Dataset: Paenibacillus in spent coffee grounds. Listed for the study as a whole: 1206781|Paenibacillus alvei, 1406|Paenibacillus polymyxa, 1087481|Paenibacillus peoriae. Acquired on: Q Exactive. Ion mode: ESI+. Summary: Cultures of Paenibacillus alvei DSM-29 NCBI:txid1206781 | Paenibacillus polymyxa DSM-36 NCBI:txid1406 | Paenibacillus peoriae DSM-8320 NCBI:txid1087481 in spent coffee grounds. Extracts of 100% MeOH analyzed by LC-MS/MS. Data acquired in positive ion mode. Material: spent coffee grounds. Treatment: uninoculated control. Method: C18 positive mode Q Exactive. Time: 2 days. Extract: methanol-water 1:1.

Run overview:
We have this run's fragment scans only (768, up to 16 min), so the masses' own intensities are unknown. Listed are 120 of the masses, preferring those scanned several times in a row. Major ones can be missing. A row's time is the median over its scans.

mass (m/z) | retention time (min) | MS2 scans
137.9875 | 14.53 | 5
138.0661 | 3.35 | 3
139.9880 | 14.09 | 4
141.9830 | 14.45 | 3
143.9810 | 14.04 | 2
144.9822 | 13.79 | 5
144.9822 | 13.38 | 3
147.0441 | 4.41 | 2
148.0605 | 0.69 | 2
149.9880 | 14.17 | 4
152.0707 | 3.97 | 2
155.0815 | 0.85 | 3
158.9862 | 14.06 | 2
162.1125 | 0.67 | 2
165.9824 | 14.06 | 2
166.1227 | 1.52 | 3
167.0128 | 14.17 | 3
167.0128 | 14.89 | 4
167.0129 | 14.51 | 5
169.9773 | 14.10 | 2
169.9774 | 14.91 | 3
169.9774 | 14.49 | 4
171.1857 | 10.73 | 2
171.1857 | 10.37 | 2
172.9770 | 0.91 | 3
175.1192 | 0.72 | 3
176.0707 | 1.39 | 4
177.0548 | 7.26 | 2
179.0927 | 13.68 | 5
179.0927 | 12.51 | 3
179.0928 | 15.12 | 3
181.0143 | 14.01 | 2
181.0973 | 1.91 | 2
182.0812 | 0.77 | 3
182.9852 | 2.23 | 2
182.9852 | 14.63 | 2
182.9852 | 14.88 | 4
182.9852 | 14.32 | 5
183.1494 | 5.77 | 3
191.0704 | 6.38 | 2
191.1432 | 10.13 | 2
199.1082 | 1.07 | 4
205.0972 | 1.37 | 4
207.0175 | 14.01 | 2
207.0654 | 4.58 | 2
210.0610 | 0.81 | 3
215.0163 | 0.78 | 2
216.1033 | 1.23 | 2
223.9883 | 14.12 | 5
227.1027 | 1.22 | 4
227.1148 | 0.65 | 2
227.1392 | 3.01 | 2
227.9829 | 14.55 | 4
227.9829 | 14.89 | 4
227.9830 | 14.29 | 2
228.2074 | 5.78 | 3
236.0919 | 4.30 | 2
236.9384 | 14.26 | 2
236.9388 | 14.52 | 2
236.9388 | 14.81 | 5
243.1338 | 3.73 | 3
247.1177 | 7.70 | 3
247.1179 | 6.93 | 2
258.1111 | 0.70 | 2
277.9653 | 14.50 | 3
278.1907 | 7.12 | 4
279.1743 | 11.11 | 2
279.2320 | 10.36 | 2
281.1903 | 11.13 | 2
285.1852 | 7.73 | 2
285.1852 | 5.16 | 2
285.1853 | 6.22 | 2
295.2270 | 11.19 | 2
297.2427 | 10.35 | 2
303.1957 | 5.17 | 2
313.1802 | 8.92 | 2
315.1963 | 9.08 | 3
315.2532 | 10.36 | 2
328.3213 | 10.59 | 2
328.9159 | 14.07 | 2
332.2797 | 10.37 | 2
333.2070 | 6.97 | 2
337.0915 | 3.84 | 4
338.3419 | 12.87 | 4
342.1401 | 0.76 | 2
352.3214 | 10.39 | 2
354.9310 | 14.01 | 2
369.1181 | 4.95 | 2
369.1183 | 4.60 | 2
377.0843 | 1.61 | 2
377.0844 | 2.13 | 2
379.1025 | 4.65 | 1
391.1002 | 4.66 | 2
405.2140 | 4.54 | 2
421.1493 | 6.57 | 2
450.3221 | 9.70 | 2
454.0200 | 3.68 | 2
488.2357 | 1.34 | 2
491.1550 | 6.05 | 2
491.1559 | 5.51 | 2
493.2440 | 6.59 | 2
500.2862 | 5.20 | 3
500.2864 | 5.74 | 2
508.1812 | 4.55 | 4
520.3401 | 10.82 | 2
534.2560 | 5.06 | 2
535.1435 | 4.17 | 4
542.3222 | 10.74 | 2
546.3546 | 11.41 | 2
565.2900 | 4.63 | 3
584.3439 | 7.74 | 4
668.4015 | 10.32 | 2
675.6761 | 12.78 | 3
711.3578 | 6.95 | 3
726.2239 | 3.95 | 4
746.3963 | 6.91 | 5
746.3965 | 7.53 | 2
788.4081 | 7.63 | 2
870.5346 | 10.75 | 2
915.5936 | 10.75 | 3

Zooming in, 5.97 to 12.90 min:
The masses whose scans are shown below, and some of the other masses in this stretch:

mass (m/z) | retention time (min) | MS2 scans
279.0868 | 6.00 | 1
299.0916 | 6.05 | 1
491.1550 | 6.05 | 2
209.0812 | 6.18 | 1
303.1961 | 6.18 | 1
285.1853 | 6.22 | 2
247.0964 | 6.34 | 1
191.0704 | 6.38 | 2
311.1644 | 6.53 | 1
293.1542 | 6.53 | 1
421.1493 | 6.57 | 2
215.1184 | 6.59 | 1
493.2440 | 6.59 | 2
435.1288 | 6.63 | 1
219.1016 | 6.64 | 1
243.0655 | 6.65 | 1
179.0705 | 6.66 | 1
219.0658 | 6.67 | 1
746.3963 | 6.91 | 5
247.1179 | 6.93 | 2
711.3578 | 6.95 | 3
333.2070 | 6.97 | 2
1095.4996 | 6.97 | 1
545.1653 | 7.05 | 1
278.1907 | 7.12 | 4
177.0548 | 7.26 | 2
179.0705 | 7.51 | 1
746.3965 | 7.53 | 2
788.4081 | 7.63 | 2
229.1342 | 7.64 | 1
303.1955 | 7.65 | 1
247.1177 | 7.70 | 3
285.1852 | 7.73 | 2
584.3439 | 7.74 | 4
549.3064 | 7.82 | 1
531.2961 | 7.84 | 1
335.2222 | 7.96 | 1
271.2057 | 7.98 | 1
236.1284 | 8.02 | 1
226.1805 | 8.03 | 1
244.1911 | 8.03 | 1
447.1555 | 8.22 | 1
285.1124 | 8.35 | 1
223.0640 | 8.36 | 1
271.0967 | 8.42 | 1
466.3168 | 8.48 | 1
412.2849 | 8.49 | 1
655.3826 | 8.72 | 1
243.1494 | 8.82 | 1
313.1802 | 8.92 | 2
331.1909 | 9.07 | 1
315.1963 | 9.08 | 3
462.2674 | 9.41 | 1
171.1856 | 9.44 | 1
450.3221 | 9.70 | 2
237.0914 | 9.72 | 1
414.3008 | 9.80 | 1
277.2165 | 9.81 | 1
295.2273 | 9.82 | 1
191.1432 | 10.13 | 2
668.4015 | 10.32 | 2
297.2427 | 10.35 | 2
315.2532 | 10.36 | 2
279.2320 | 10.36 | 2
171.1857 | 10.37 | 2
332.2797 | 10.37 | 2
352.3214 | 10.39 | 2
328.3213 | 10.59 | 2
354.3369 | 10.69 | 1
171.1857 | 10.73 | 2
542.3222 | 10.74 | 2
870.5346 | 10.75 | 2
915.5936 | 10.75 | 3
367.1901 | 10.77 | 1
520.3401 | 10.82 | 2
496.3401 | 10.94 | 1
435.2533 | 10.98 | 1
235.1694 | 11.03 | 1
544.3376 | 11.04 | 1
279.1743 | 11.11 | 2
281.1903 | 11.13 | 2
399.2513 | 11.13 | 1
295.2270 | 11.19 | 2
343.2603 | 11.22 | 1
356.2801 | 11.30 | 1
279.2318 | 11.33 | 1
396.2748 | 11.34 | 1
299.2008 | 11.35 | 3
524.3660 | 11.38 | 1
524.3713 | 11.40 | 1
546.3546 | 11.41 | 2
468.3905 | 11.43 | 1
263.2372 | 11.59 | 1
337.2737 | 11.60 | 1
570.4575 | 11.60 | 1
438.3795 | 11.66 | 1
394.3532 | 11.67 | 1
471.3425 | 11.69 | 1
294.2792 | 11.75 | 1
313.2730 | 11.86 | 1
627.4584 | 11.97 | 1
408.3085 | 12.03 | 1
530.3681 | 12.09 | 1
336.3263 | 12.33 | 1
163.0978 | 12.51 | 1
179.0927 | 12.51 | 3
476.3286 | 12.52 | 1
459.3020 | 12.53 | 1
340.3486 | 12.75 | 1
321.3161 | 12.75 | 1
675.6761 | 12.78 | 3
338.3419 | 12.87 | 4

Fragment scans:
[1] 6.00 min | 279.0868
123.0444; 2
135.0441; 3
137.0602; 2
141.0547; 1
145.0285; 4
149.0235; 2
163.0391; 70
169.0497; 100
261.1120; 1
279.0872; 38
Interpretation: Formula C14H14O6 ([M+H]+), rings plus double bonds: 8. No structure assigned.
Fragment ions: m/z 279.0872 precursor; m/z 169.0497 C8H9O4+; m/z 163.0391 C9H7O3+; m/z 145.0285 C9H5O2+

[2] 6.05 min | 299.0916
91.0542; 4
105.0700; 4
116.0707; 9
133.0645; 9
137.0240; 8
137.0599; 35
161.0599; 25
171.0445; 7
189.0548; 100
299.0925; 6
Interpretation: Composition C17H15O5+; not identified further.
Fragment ions: m/z 299.0925 precursor; m/z 189.0548 C11H9O3+; m/z 171.0445 C11H7O2+; m/z 161.0599 C10H9O2+; m/z 137.0599 C8H9O2+; m/z 137.0240 C7H5O3+; m/z 133.0645 C9H9O+; m/z 91.0542 C7H7+

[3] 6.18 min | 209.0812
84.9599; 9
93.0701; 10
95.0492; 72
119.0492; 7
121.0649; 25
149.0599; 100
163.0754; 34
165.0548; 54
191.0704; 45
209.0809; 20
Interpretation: Composition C11H13O4+; not identified further.
Fragment ions: m/z 209.0809 precursor; m/z 191.0704 C11H11O3+ (H2O lost); m/z 165.0548 C9H9O3+ (C2H4O lost); m/z 163.0754 C10H11O2+ (CH2O2 lost); m/z 149.0599 C9H9O2+ (C2H4O2 lost); m/z 121.0649 C8H9O+ (C3H4O3 lost); m/z 119.0492 C8H7O+ (C3H6O3 lost); m/z 95.0492 C6H7O+; m/z 93.0701 C7H9+

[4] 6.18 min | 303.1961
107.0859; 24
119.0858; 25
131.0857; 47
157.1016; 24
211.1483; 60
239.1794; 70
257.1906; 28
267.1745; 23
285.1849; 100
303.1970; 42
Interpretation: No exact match. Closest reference: Gitoxigenin, CC12CCC(O)CC1CCC1C2CCC2(C)C(C3=CC(=O)OC3)C(O)CC12O ([M+H-H2O]+ 373.2373), shifted by -70.0419 (-C4H6O). Ion formula C19H27O3+. The link is tentative.
Fragment ions: m/z 303.1970 precursor; m/z 285.1849 C19H25O2+ (H2O lost); m/z 267.1745 C19H23O+ (2 H2O lost); m/z 239.1794 C18H23+ (CH2O2 + H2O lost); m/z 211.1483 C16H19+ (C3H8O3 lost); m/z 157.1016 C12H13+; m/z 131.0857 C10H11+; m/z 119.0858 C9H11+; m/z 107.0859 C8H11+

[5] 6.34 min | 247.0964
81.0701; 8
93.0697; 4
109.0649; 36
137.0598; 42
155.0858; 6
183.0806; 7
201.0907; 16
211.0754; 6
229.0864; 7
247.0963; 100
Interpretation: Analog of Oxyresveratrol (Oc1cc(O)cc(C=Cc2ccc(O)cc2O)c1); mass difference +2.0157, +H2. So [M+H]+ of C14H14O4. The formula is firmer than the structure.
Fragment ions: m/z 247.0963 precursor; m/z 229.0864 C14H13O3+ (H2O lost); m/z 211.0754 C14H11O2+ (2 H2O lost); m/z 201.0907 C13H13O2+ (CH2O2 lost); m/z 183.0806 C13H11O+ (CH2O2 + H2O lost); m/z 155.0858 C12H11+ (C2H4O4 lost); m/z 137.0598 C8H9O2+; m/z 109.0649 C7H9O+; m/z 81.0701 C6H9+

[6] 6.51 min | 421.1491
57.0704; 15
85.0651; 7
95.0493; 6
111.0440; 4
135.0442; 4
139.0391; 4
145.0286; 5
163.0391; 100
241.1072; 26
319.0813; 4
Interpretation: Composition C21H25O9+; not identified further.
Fragment ions: m/z 241.1072 C12H17O5+; m/z 163.0391 C9H7O3+; m/z 145.0286 C9H5O2+; m/z 95.0493 C6H7O+; m/z 85.0651 C5H9O+; m/z 57.0704 C4H9+

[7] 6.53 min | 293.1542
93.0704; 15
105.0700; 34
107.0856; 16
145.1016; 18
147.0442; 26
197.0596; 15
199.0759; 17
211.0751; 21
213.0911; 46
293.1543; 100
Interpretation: Best ion formula, uncertain: C20H21O2+.
Fragment ions: m/z 293.1543 precursor; m/z 213.0911 C14H13O2+ (C6H8 lost); m/z 211.0751 C14H11O2+ (C6H10 lost); m/z 199.0759 C13H11O2+ (C7H10 lost); m/z 197.0596 C13H9O2+ (C7H12 lost); m/z 147.0442 C9H7O2+; m/z 145.1016 C11H13+; m/z 107.0856 C8H11+; m/z 105.0700 C8H9+; m/z 93.0704 C7H9+

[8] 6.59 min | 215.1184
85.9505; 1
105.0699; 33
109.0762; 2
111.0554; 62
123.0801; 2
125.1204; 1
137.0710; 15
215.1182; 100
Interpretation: Composition C13H15N2O+; not identified further.
Fragment ions: m/z 215.1182 precursor; m/z 137.0710 C7H9N2O+ (C6H6 lost); m/z 111.0554 C5H7N2O+; m/z 105.0699 C8H9+

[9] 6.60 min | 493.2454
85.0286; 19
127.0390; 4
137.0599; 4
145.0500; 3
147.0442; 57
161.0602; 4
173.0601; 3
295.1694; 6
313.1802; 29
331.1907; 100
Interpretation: Best ion formula, uncertain: C26H37O9+.
Fragment ions: m/z 331.1907 C20H27O4+; m/z 313.1802 C20H25O3+; m/z 295.1694 C20H23O2+; m/z 161.0602 C10H9O2+; m/z 147.0442 C9H7O2+; m/z 85.0286 C4H5O2+

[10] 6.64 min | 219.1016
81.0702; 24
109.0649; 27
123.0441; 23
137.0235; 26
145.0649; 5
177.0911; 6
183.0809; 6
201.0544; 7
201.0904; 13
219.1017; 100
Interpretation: Best ion formula, uncertain: C13H15O3+.
Fragment ions: m/z 219.1017 precursor; m/z 201.0904 C13H13O2+ (H2O lost); m/z 183.0809 C13H11O+ (2 H2O lost); m/z 177.0911 C11H13O2+ (C2H2O lost); m/z 145.0649 C10H9O+ (C3H6O2 lost); m/z 137.0235 C7H5O3+ (C6H10 lost); m/z 123.0441 C7H7O2+ (C6H8O lost); m/z 109.0649 C7H9O+; m/z 81.0702 C6H9+

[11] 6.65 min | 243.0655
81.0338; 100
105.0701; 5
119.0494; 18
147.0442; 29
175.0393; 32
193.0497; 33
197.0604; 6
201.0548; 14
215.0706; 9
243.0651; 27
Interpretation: Composition C14H11O4+; not identified further.
Fragment ions: m/z 243.0651 precursor; m/z 215.0706 C13H11O3+ (CO lost); m/z 201.0548 C12H9O3+ (C2H2O lost); m/z 197.0604 C13H9O2+ (CH2O2 lost); m/z 193.0497 C10H9O4+ (C4H2 lost); m/z 175.0393 C10H7O3+ (C4H4O lost); m/z 147.0442 C9H7O2+ (C5H4O2 lost); m/z 119.0494 C8H7O+; m/z 81.0338 C5H5O+

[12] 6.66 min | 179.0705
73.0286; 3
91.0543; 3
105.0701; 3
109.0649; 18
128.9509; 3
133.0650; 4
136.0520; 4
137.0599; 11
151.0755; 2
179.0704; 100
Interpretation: C10H11O3+; most likely C10H10O3 as [M+H]+. No structure assigned.
Fragment ions: m/z 179.0704 precursor; m/z 151.0755 C9H11O2+ (CO lost); m/z 137.0599 C8H9O2+ (C2H2O lost); m/z 136.0520 C8H8O2+•; m/z 133.0650 C9H9O+ (CH2O2 lost); m/z 109.0649 C7H9O+ (C3H2O2 lost); m/z 105.0701 C8H9+ (C2H2O3 lost); m/z 91.0543 C7H7+ (C3H4O3 lost); m/z 73.0286 C3H5O2+

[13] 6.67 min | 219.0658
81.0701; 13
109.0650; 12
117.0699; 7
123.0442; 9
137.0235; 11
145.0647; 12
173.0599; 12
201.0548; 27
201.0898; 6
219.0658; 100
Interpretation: Composition C12H11O4+; not identified further.
Fragment ions: m/z 219.0658 precursor; m/z 201.0548 C12H9O3+ (H2O lost); m/z 173.0599 C11H9O2+ (CH2O2 lost); m/z 145.0647 C10H9O+ (C2H2O3 lost); m/z 137.0235 C7H5O3+ (C5H6O lost); m/z 123.0442 C7H7O2+ (C5H4O2 lost); m/z 117.0699 C9H9+

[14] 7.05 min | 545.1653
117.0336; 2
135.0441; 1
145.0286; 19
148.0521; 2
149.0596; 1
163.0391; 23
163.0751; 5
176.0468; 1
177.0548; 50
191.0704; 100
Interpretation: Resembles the [M+H]+ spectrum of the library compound (COc1ccc(C=CC(=O)OC2C(O)CC(O)(C(=O)O)CC2OC(=O)C=Cc2ccc(O)c(O)c2)cc1O, m/z 531.1497); the precursor differs by +CH2. That gives C27H28O12 ([M+H]+). Suggests one more CH2 (methylated form or homolog). The link is tentative.
Fragment ions: m/z 191.0704 C11H11O3+; m/z 177.0548 C10H9O3+; m/z 163.0751 C10H11O2+; m/z 163.0391 C9H7O3+; m/z 149.0596 C9H9O2+; m/z 145.0286 C9H5O2+; m/z 135.0441 C8H7O2+; m/z 117.0336 C8H5O+

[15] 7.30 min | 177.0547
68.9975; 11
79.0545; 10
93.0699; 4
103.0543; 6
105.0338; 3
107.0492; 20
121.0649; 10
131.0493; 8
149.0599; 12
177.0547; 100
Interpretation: Composition C10H9O3+; not identified further.
Fragment ions: m/z 177.0547 precursor; m/z 149.0599 C9H9O2+ (CO lost); m/z 131.0493 C9H7O+ (CH2O2 lost); m/z 121.0649 C8H9O+ (C2O2 lost); m/z 107.0492 C7H7O+ (C3H2O2 lost); m/z 105.0338 C7H5O+ (C3H4O2 lost); m/z 103.0543 C8H7+ (C2H2O3 lost); m/z 93.0699 C7H9+ (C3O3 lost); m/z 79.0545 C6H7+ (C4H2O3 lost); m/z 68.9975 C3HO2+

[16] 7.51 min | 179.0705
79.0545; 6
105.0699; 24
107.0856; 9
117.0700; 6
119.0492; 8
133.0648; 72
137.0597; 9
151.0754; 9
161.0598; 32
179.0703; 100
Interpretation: Composition C10H11O3+; not identified further.
Fragment ions: m/z 179.0703 precursor; m/z 161.0598 C10H9O2+ (H2O lost); m/z 151.0754 C9H11O2+ (CO lost); m/z 137.0597 C8H9O2+ (C2H2O lost); m/z 133.0648 C9H9O+ (CH2O2 lost); m/z 119.0492 C8H7O+ (C2H4O2 lost); m/z 117.0700 C9H9+ (CH2O3 lost); m/z 107.0856 C8H11+ (C2O3 lost); m/z 105.0699 C8H9+ (C2H2O3 lost); m/z 79.0545 C6H7+

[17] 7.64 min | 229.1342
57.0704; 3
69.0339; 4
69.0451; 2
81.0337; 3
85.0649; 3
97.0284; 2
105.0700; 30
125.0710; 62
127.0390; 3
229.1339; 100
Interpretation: Composition C14H17N2O+; not identified further.
Fragment ions: m/z 229.1339 precursor; m/z 125.0710 C6H9N2O+; m/z 105.0700 C8H9+; m/z 85.0649 C5H9O+; m/z 81.0337 C5H5O+; m/z 69.0339 C4H5O+; m/z 57.0704 C4H9+

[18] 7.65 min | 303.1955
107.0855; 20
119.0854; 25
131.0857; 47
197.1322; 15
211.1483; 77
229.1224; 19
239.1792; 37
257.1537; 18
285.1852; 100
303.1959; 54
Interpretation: Composition C19H27O3+; not identified further.
Fragment ions: m/z 303.1959 precursor; m/z 285.1852 C19H25O2+ (H2O lost); m/z 257.1537 C17H21O2+ (C2H6O lost); m/z 239.1792 C18H23+ (CH2O2 + H2O lost); m/z 229.1224 C15H17O2+ (C4H10O lost); m/z 211.1483 C16H19+ (C3H8O3 lost); m/z 197.1322 C15H17+; m/z 131.0857 C10H11+; m/z 119.0854 C9H11+; m/z 107.0855 C8H11+

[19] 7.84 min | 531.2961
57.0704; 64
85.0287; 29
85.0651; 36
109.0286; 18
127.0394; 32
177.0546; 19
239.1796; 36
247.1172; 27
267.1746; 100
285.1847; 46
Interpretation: Composition C30H43O8+; not identified further. Class: Prenol lipids.
Structure candidates for C30H46O10 [M+H-2H2O]+, most likely first: 35% C=C1C2CCC3C4(C)CC(OC5OC(COC(=O)CC(C)C)C(O)C(O)C5O)CC(C(=O)O)C4CCC3(C2)C1O; 10% C=C1C2CCC3C4(C)CC(OC5OC(CO)C(O)C(O)C5OC(=O)CC(C)C)CC(C(=O)O)C4CCC3(C2)C1O; 55% other
Fragment ions: m/z 285.1847 C19H25O2+; m/z 267.1746 C19H23O+; m/z 247.1172 C11H19O6+; m/z 239.1796 C18H23+; m/z 177.0546 C10H9O3+; m/z 127.0394 C6H7O3+; m/z 109.0286 C6H5O2+; m/z 85.0651 C5H9O+; m/z 85.0287 C4H5O2+; m/z 57.0704 C4H9+

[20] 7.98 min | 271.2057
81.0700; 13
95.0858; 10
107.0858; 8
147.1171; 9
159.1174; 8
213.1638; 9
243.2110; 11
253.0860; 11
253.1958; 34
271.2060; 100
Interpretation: Composition C19H27O+; not identified further.
Fragment ions: m/z 271.2060 precursor; m/z 253.1958 C19H25+ (H2O lost); m/z 243.2110 C18H27+ (CO lost); m/z 213.1638 C16H21+ (C3H6O lost); m/z 159.1174 C12H15+; m/z 147.1171 C11H15+; m/z 107.0858 C8H11+; m/z 95.0858 C7H11+; m/z 81.0700 C6H9+

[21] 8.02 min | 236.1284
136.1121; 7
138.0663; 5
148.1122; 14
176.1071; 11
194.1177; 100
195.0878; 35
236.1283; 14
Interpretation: C13H18NO3+; most likely C13H17NO3 as [M+H]+. No structure assigned.
Fragment ions: m/z 236.1283 precursor; m/z 194.1177 C11H16NO2+ (C2H2O lost); m/z 176.1071 C11H14NO+ (C2H4O2 lost); m/z 148.1122 C10H14N+ (C3H4O3 lost); m/z 136.1121 C9H14N+

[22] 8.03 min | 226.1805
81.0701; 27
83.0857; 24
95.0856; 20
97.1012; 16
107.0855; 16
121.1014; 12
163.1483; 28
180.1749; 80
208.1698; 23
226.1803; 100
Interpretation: Composition C13H24NO2+; not identified further.
Fragment ions: m/z 226.1803 precursor; m/z 208.1698 C13H22NO+ (H2O lost); m/z 180.1749 C12H22N+ (CH2O2 lost); m/z 163.1483 C12H19+ (CH5NO2 lost); m/z 121.1014 C9H13+; m/z 107.0855 C8H11+; m/z 97.1012 C7H13+; m/z 95.0856 C7H11+; m/z 83.0857 C6H11+; m/z 81.0701 C6H9+

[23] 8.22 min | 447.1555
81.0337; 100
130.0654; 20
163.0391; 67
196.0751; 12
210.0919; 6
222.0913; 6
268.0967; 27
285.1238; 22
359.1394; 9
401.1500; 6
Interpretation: C25H23N2O6+; most likely C25H22N2O6 as [M+H]+. No structure assigned.
Structure candidates for C25H22N2O6 [M+H]+, most likely first: 22% O=C(O)C(Cc1c[nH]c2ccccc12)N(Cc1ccco1)C(=O)C=Cc1ccc(O)c(O)c1 (in silico); 78% other
Fragment ions: m/z 401.1500 C24H21N2O4+ (CH2O2 lost); m/z 359.1394 C22H19N2O3+ (C3H4O3 lost); m/z 285.1238 C16H17N2O3+; m/z 268.0967 C16H14NO3+; m/z 222.0913 C15H12NO+; m/z 210.0919 C14H12NO+; m/z 196.0751 C13H10NO+; m/z 163.0391 C9H7O3+; m/z 130.0654 C9H8N+; m/z 81.0337 C5H5O+

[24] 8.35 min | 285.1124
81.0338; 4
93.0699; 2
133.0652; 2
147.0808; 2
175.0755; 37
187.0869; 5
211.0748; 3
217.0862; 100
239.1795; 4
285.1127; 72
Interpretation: Composition C17H17O4+; not identified further.
Fragment ions: m/z 285.1127 precursor; m/z 217.0862 C13H13O3+ (C4H4O lost); m/z 175.0755 C11H11O2+

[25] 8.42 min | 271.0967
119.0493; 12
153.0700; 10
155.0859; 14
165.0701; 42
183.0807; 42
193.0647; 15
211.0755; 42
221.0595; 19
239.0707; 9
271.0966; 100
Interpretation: [M+H]+ of C16H14O4; a weak lead is COc1cc(C=Cc2ccc(O)c(C=O)c2)ccc1O or something close to it.
Structure candidates for C16H14O4 [M+H]+, most likely first: 12% COc1cc(C=Cc2ccc(O)c(C=O)c2)ccc1O; 5% COc1cc(C=Cc2ccc(O)cc2)cc(C=O)c1O (in silico); 83% other
Fragment ions: m/z 271.0966 precursor; m/z 239.0707 C15H11O3+ (CH4O lost); m/z 221.0595 C15H9O2+; m/z 211.0755 C14H11O2+ (C2H4O2 lost); m/z 193.0647 C14H9O+ (C2H6O3 lost); m/z 183.0807 C13H11O+ (C3H4O3 lost); m/z 165.0701 C13H9+; m/z 155.0859 C12H11+; m/z 153.0700 C12H9+; m/z 119.0493 C8H7O+

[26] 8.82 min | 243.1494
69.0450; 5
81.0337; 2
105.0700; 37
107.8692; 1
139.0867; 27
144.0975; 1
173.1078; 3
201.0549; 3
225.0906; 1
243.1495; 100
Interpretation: Composition C15H19N2O+; not identified further.
Fragment ions: m/z 243.1495 precursor; m/z 173.1078 C11H13N2+ (C4H6O lost); m/z 139.0867 C7H11N2O+; m/z 105.0700 C8H9+; m/z 81.0337 C5H5O+; m/z 69.0450 C3H5N2+

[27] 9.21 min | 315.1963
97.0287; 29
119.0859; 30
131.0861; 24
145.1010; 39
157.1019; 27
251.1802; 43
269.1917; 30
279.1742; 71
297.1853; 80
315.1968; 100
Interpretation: Level 3: related to the [M+H-H2O]+ ion of Gitoxigenin, CC12CCC(O)CC1CCC1C2CCC2(C)C(C3=CC(=O)OC3)C(O)CC12O, with -C3H6O (-58.0419 Da). Ion formula C20H27O3+. The scaffold is a hypothesis.
Fragment ions: m/z 315.1968 precursor; m/z 297.1853 C20H25O2+ (H2O lost); m/z 279.1742 C20H23O+ (2 H2O lost); m/z 251.1802 C19H23+ (CH2O2 + H2O lost); m/z 157.1019 C12H13+; m/z 145.1010 C11H13+; m/z 131.0861 C10H11+; m/z 119.0859 C9H11+

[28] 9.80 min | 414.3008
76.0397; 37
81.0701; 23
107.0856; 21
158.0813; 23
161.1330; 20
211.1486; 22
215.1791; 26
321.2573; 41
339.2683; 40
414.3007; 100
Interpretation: Composition C26H40NO3+; not identified further.
Fragment ions: m/z 414.3007 precursor; m/z 339.2683 C24H35O+ (C2H5NO2 lost); m/z 321.2573 C24H33+ (C2H7NO3 lost); m/z 215.1791 C16H23+; m/z 211.1486 C16H19+; m/z 161.1330 C12H17+; m/z 158.0813 C7H12NO3+; m/z 107.0856 C8H11+; m/z 81.0701 C6H9+; m/z 76.0397 C2H6NO2+

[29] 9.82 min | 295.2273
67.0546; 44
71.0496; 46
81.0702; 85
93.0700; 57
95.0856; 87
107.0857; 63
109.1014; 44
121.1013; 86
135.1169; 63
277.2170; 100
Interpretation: Composition C18H31O3+; not identified further.
Fragment ions: m/z 277.2170 C18H29O2+ (H2O lost); m/z 135.1169 C10H15+; m/z 121.1013 C9H13+; m/z 109.1014 C8H13+; m/z 107.0857 C8H11+; m/z 95.0856 C7H11+; m/z 93.0700 C7H9+; m/z 81.0702 C6H9+; m/z 71.0496 C4H7O+; m/z 67.0546 C5H7+

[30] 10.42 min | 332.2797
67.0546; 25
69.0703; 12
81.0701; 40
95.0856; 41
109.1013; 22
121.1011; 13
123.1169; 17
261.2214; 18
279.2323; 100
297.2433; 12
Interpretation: C18H38NO4+; most likely C18H34O4 as [M+NH4]+. No structure assigned. Class: Fatty Acyls.
Fragment ions: m/z 297.2433 C18H33O3+ (H2O + NH3 lost); m/z 279.2323 C18H31O2+ (2 H2O + NH3 lost); m/z 261.2214 C18H29O+; m/z 123.1169 C9H15+; m/z 121.1011 C9H13+; m/z 109.1013 C8H13+; m/z 95.0856 C7H11+; m/z 81.0701 C6H9+; m/z 69.0703 C5H9+; m/z 67.0546 C5H7+

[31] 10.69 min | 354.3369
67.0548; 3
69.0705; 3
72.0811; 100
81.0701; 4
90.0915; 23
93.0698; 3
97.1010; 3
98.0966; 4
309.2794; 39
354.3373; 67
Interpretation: C22H44NO2+; most likely C22H43NO2 as [M+H]+. No structure assigned.
Structure candidates for C22H43NO2 [M+H]+, most likely first: 37% 1-(dimethylamino)ethyl (Z)-octadec-9-enoate, CCCCCCCCC=CCCCCCCCC(=O)OC(C)N(C)C; 14% 2-(dimethylamino)ethyl (Z)-octadec-9-enoate, CCCCCCCCC=CCCCCCCCC(=O)OCCN(C)C; 49% other
Fragment ions: m/z 354.3373 precursor; m/z 309.2794 C20H37O2+ (C2H7N lost); m/z 98.0966 C6H12N+; m/z 90.0915 C4H12NO+; m/z 81.0701 C6H9+; m/z 72.0811 C4H10N+

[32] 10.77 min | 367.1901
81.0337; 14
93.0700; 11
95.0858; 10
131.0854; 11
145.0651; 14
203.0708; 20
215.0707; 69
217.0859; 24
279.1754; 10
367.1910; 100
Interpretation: Best ion formula, uncertain: C23H27O4+. A better scan would help confirm this.
Fragment ions: m/z 367.1910 precursor; m/z 279.1754 C20H23O+ (C3H4O3 lost); m/z 217.0859 C13H13O3+; m/z 215.0707 C13H11O3+; m/z 203.0708 C12H11O3+; m/z 145.0651 C10H9O+; m/z 131.0854 C10H11+; m/z 95.0858 C7H11+; m/z 93.0700 C7H9+; m/z 81.0337 C5H5O+

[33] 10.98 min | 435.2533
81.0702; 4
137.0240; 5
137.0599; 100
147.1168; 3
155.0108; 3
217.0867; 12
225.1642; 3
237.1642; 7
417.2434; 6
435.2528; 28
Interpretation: The ion is best explained as C28H35O4+.
Fragment ions: m/z 435.2528 precursor; m/z 417.2434 C28H33O3+ (H2O lost); m/z 237.1642 C18H21+; m/z 217.0867 C13H13O3+; m/z 137.0599 C8H9O2+; m/z 137.0240 C7H5O3+; m/z 81.0702 C6H9+

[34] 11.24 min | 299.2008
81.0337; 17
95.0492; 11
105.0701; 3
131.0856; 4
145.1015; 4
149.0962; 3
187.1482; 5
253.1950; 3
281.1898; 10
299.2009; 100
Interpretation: Composition C20H27O2+; not identified further.
Fragment ions: m/z 299.2009 precursor; m/z 281.1898 C20H25O+ (H2O lost); m/z 253.1950 C19H25+ (CH2O2 lost); m/z 187.1482 C14H19+; m/z 149.0962 C10H13O+; m/z 145.1015 C11H13+; m/z 131.0856 C10H11+; m/z 105.0701 C8H9+; m/z 95.0492 C6H7O+; m/z 81.0337 C5H5O+

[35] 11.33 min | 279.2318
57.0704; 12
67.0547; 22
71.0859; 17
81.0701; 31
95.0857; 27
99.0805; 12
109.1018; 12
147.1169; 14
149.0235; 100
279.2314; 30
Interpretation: Composition C18H31O2+; not identified further.
Fragment ions: m/z 279.2314 precursor; m/z 147.1169 C11H15+; m/z 109.1018 C8H13+; m/z 99.0805 C6H11O+; m/z 95.0857 C7H11+; m/z 81.0701 C6H9+; m/z 71.0859 C5H11+; m/z 67.0547 C5H7+; m/z 57.0704 C4H9+

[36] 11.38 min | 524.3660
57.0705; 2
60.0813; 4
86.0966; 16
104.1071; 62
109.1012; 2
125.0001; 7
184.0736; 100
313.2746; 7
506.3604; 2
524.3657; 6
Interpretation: Low-mass fragments fit 104.1071 C5H14NO+, 86.0966 C5H12N+. No confident formula. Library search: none.

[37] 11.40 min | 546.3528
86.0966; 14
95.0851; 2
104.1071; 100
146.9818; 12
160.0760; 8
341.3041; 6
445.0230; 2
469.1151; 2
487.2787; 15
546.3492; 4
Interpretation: Lipid LPC 18:0 (C26H54NO7P, [M+Na]+), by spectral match.
Fragment ions: m/z 546.3492 precursor; m/z 487.2787 C23H45NaO7P+ (C3H9N lost); m/z 341.3041 C21H41O3+; m/z 146.9818 C2H5NaO4P+; m/z 104.1071 C5H14NO+; m/z 95.0851 C7H11+; m/z 86.0966 C5H12N+

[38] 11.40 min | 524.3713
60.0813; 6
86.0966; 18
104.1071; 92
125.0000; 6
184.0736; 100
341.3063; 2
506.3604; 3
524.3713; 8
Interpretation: Appears at about the same time as scan 37, and the two masses fit one molecule, C26H54NO7P, as [M+Na]+ there and [M+H]+ here. Level 3: LPC 18:0 | C26H54NO7P | [M+H]+.
Fragment ions: m/z 524.3713 precursor; m/z 184.0736 C5H15NO4P+; m/z 125.0000 C2H6O4P+; m/z 104.1071 C5H14NO+; m/z 86.0966 C5H12N+; m/z 60.0813 C3H10N+

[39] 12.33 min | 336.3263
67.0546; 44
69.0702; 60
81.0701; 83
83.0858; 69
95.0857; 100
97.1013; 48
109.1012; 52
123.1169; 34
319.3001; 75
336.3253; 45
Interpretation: C22H42NO+; most likely C22H41NO as [M+H]+. No structure assigned.
Fragment ions: m/z 336.3253 precursor; m/z 319.3001 C22H39O+ (NH3 lost); m/z 123.1169 C9H15+; m/z 109.1012 C8H13+; m/z 97.1013 C7H13+; m/z 95.0857 C7H11+; m/z 83.0858 C6H11+; m/z 81.0701 C6H9+; m/z 69.0702 C5H9+; m/z 67.0546 C5H7+

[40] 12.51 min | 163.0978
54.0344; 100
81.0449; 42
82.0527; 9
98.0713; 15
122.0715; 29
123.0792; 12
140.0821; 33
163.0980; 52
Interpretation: C8H11N4+; most likely C8H10N4 as [M+H]+. No structure assigned.
Fragment ions: m/z 163.0980 precursor; m/z 123.0792 C6H9N3+•; m/z 122.0715 C6H8N3+ (C2H3N lost); m/z 98.0713 C4H8N3+ (C4H3N lost); m/z 81.0449 C4H5N2+ (C4H6N2 lost); m/z 54.0344 C3H4N+

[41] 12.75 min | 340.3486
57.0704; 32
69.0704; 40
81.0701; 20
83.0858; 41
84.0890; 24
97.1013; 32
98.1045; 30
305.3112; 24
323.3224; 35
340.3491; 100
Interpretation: Mass differences fit NH3 to 323.3224, H2O + NH3 to 305.3112. Low-mass fragments fit 97.1013 C7H13+, 83.0858 C6H11+, 81.0701 C6H9+, 69.0704 C5H9+, 57.0704 C4H9+. No confident formula. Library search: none.

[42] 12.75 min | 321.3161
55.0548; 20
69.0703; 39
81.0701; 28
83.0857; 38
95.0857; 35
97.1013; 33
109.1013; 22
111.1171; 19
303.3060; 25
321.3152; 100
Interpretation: Composition C22H41O+; not identified further. Possibly formed in the source.
Fragment ions: m/z 321.3152 precursor; m/z 303.3060 C22H39+ (H2O lost); m/z 111.1171 C8H15+; m/z 109.1013 C8H13+; m/z 97.1013 C7H13+; m/z 95.0857 C7H11+; m/z 83.0857 C6H11+; m/z 81.0701 C6H9+; m/z 69.0703 C5H9+; m/z 55.0548 C4H7+

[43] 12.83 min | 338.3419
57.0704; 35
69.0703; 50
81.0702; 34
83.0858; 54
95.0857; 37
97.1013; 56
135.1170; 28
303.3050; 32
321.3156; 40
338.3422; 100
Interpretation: Composition C22H44NO+; not identified further. Class: Fatty Acyls.
Fragment ions: m/z 338.3422 precursor; m/z 321.3156 C22H41O+ (NH3 lost); m/z 303.3050 C22H39+ (H2O + NH3 lost); m/z 135.1170 C10H15+; m/z 97.1013 C7H13+; m/z 95.0857 C7H11+; m/z 83.0858 C6H11+; m/z 81.0702 C6H9+; m/z 69.0703 C5H9+; m/z 57.0704 C4H9+

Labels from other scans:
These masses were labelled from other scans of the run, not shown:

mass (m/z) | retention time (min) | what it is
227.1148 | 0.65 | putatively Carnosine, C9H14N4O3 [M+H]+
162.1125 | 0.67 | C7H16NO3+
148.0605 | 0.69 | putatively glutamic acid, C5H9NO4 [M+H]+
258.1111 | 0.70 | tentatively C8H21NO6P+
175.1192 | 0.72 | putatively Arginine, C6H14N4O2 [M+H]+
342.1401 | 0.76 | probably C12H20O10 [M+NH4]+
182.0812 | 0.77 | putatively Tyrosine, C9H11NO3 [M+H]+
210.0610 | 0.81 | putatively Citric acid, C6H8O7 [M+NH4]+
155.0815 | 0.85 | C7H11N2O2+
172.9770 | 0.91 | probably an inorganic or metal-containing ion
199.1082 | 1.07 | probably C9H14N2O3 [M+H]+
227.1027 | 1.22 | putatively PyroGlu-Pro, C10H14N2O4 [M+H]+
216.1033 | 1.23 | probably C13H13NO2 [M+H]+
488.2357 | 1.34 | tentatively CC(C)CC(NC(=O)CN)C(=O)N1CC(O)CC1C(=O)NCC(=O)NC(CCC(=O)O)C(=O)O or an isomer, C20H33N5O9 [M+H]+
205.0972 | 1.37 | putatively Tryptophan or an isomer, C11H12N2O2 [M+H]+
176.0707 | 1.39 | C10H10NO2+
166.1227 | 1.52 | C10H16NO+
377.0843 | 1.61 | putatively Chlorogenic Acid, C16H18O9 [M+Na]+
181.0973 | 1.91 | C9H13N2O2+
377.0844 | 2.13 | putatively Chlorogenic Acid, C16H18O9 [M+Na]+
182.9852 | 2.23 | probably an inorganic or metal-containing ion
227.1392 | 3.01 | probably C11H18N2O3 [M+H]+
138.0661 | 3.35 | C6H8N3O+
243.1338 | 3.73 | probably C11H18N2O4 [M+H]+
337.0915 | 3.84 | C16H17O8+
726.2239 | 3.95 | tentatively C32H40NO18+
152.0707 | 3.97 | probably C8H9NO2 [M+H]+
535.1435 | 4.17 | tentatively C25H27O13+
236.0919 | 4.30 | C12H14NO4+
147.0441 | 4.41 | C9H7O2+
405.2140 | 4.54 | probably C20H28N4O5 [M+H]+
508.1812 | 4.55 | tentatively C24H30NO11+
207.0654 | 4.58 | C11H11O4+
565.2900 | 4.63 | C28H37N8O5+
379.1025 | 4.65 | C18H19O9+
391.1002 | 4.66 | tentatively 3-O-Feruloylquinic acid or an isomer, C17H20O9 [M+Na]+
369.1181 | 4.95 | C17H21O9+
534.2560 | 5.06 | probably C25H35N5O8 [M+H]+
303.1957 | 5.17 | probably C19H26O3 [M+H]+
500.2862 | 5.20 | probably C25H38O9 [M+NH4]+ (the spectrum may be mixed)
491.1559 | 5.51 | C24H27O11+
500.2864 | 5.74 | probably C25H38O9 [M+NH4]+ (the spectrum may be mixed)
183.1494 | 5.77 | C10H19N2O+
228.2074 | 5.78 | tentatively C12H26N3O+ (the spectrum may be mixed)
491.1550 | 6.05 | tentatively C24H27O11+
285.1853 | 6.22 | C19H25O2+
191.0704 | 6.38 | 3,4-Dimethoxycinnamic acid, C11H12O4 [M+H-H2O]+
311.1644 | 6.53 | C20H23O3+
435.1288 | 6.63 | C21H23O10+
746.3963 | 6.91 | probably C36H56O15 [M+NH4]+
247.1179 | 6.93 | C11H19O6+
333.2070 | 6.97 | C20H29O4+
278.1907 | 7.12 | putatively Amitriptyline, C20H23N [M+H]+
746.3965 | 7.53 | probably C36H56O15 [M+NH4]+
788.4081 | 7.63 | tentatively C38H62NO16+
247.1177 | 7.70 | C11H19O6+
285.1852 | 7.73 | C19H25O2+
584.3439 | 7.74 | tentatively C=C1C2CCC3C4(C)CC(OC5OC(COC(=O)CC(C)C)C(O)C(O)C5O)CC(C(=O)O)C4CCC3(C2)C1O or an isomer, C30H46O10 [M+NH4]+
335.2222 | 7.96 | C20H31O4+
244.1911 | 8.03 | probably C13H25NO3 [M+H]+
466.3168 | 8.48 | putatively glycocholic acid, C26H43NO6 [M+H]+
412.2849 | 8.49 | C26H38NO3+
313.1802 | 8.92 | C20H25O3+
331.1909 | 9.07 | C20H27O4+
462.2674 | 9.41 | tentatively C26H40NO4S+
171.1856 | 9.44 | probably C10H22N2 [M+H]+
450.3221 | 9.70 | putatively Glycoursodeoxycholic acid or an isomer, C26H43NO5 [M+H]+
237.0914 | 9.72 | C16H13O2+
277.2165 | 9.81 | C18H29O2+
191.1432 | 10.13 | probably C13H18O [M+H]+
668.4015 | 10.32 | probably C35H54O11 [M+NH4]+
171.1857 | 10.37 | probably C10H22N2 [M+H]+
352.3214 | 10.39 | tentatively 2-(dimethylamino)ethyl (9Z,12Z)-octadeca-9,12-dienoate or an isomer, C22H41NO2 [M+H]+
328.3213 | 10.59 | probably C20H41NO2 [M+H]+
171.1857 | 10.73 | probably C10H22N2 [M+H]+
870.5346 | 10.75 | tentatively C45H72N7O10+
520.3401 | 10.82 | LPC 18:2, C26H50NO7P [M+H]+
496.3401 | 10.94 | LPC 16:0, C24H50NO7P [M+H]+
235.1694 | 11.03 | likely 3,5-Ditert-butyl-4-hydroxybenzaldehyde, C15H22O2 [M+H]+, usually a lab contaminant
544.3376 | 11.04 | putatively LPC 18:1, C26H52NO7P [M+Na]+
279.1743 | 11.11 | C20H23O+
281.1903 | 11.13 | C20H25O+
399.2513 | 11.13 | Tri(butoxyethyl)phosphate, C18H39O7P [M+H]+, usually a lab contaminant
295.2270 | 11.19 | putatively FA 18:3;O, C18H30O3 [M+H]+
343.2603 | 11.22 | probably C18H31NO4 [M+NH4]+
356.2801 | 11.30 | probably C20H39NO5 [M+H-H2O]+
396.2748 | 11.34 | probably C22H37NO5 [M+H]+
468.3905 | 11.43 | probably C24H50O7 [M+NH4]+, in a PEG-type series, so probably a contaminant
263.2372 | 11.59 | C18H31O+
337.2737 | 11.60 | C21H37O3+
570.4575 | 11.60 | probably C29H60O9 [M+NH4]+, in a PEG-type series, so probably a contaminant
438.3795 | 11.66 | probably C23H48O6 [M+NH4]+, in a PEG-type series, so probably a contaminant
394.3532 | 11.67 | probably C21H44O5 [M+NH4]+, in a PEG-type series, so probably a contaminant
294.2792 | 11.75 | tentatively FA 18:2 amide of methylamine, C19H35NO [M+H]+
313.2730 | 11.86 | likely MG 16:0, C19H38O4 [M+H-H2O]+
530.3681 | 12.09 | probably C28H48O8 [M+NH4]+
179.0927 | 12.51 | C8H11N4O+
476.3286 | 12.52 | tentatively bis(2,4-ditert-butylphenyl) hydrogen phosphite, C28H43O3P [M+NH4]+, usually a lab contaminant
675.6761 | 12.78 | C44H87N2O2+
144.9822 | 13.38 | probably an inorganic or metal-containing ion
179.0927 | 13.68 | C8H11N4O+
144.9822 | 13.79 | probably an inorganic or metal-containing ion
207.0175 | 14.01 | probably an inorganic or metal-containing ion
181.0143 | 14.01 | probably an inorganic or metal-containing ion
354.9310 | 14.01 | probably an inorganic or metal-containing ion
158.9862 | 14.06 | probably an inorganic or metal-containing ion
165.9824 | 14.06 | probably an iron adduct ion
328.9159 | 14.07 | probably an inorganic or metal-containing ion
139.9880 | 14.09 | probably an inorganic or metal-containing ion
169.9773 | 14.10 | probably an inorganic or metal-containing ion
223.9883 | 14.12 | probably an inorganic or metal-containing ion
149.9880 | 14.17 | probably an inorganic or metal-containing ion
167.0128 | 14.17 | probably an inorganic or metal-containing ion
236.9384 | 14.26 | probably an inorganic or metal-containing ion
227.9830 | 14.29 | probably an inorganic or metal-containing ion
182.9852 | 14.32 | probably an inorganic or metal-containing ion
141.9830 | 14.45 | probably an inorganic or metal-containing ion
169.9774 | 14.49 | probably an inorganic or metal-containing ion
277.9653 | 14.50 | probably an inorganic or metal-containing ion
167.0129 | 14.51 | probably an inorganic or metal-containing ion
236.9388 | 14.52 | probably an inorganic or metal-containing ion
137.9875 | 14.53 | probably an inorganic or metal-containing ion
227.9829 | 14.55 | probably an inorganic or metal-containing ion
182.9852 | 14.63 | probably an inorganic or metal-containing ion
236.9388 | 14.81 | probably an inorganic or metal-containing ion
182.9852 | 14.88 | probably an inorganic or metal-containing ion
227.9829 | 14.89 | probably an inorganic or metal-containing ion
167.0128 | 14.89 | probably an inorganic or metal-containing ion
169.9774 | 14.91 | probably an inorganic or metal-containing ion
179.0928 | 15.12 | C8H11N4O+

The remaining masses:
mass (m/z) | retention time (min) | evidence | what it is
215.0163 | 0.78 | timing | probably [M+Na]+ of the molecule that gives 210.0610 (putatively Citric acid)
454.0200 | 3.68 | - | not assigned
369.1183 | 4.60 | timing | probably [M+H]+ of the molecule that gives 391.1002 (tentatively 3-O-Feruloylquinic acid or an isomer)
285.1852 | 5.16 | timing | probably [M+H-H2O]+ of the molecule that gives 303.1957 (C19H26O3)
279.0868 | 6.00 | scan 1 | probably C14H14O6 [M+H]+
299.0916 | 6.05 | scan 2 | C17H15O5+
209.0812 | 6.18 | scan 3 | C11H13O4+
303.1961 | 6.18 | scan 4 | C19H27O3+
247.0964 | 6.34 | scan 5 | probably C14H14O4 [M+H]+
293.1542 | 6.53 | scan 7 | tentatively C20H21O2+
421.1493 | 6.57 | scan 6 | C21H25O9+
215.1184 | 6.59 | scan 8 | C13H15N2O+
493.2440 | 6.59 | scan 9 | tentatively C26H37O9+
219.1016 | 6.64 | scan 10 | tentatively C13H15O3+
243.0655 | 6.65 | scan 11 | C14H11O4+
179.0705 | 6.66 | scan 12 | probably C10H10O3 [M+H]+
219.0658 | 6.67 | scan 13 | C12H11O4+
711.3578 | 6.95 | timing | probably [M+H-H2O]+ of the molecule that gives 746.3963 (C36H56O15)
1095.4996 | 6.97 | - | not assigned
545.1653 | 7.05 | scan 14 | probably C27H28O12 [M+H]+
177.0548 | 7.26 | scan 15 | C10H9O3+
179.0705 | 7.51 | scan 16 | C10H11O3+
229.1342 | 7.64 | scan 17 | C14H17N2O+
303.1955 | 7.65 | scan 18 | C19H27O3+
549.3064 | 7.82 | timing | probably [M+H-H2O]+ of the molecule that gives 584.3439 (C30H46O10)
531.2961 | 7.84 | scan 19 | C30H43O8+
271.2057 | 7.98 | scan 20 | C19H27O+
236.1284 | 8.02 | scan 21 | probably C13H17NO3 [M+H]+
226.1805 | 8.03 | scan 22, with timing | probably [M+H-H2O]+ of the molecule that gives 244.1911 (C13H25NO3)
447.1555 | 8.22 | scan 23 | probably C25H22N2O6 [M+H]+
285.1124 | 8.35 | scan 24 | C17H17O4+
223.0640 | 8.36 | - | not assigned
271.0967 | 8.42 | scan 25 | tentatively COc1cc(C=Cc2ccc(O)c(C=O)c2)ccc1O or an isomer, C16H14O4 [M+H]+
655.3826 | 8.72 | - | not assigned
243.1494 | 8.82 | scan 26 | C15H19N2O+
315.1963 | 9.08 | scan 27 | C20H27O3+
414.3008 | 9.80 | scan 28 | C26H40NO3+
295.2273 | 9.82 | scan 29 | C18H31O3+
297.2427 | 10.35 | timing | probably [M+H-H2O]+ of the molecule that gives 332.2797 (C18H34O4)
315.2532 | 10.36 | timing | probably [M+H]+ of the molecule that gives 332.2797 (C18H34O4)
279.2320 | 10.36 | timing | probably [M+H-2H2O]+ of the molecule that gives 332.2797 (C18H34O4)
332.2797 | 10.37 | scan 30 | probably C18H34O4 [M+NH4]+
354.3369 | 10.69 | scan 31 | probably C22H43NO2 [M+H]+
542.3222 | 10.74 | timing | probably [M+Na]+ of the molecule that gives 520.3401 (LPC 18:2)
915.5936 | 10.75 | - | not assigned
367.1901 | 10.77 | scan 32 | tentatively C23H27O4+
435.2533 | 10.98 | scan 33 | C28H35O4+
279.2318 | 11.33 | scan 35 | C18H31O2+
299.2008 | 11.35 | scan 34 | C20H27O2+
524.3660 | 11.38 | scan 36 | not assigned
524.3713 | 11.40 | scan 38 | LPC 18:0, C26H54NO7P [M+H]+
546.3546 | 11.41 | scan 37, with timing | probably [M+Na]+ of the molecule that gives 524.3713 (LPC 18:0)
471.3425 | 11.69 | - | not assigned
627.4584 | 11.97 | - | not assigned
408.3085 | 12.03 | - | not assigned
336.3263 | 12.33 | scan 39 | probably C22H41NO [M+H]+
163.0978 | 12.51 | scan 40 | probably C8H10N4 [M+H]+
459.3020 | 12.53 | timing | probably [M+H]+ of the molecule that gives 476.3286 (C28H43O3P), usually a lab contaminant
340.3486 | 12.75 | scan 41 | not assigned
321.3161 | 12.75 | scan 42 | C22H41O+
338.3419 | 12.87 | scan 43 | C22H44NO+
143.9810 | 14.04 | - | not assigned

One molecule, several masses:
- At 0.81 min, 2 masses probably come from one molecule, putatively Citric acid (C6H8O7): 210.0610 [M+NH4]+ and 215.0163 [M+Na]+.
- At 4.66 min, 2 masses probably come from one molecule, tentatively 3-O-Feruloylquinic acid or an isomer (C17H20O9): 391.1002 [M+Na]+ and 369.1183 [M+H]+.
- At 5.17 min, 2 masses probably come from one molecule, C19H26O3: 303.1957 [M+H]+ and 285.1852 [M+H-H2O]+.
- At 6.91 min, 2 masses probably come from one molecule, C36H56O15: 746.3963 [M+NH4]+ and 711.3578 [M+H-H2O]+.
- At 7.74 min, 2 masses probably come from one molecule, tentatively C=C1C2CCC3C4(C)CC(OC5OC(COC(=O)CC(C)C)C(O)C(O)C5O)CC(C(=O)O)C4CCC3(C2)C1O or an isomer (C30H46O10): 584.3439 [M+NH4]+ and 549.3064 [M+H-H2O]+.
- At 8.03 min, 2 masses probably come from one molecule, C13H25NO3: 244.1911 [M+H]+ and 226.1805 [M+H-H2O]+.
- At 10.37 min, 4 masses probably come from one molecule, C18H34O4: 332.2797 [M+NH4]+, 315.2532 [M+H]+, 297.2427 [M+H-H2O]+ and 279.2320 [M+H-2H2O]+.
- At 10.82 min, 2 masses probably come from one molecule, LPC 18:2 (C26H50NO7P): 520.3401 [M+H]+ and 542.3222 [M+Na]+.
- At 11.40 min, 2 masses probably come from one molecule, LPC 18:0 (C26H54NO7P): 524.3713 [M+H]+ and 546.3546 [M+Na]+.
- At 12.52 min, 2 masses probably come from one molecule, tentatively bis(2,4-ditert-butylphenyl) hydrogen phosphite (C28H43O3P), usually a lab contaminant: 476.3286 [M+NH4]+ and 459.3020 [M+H]+.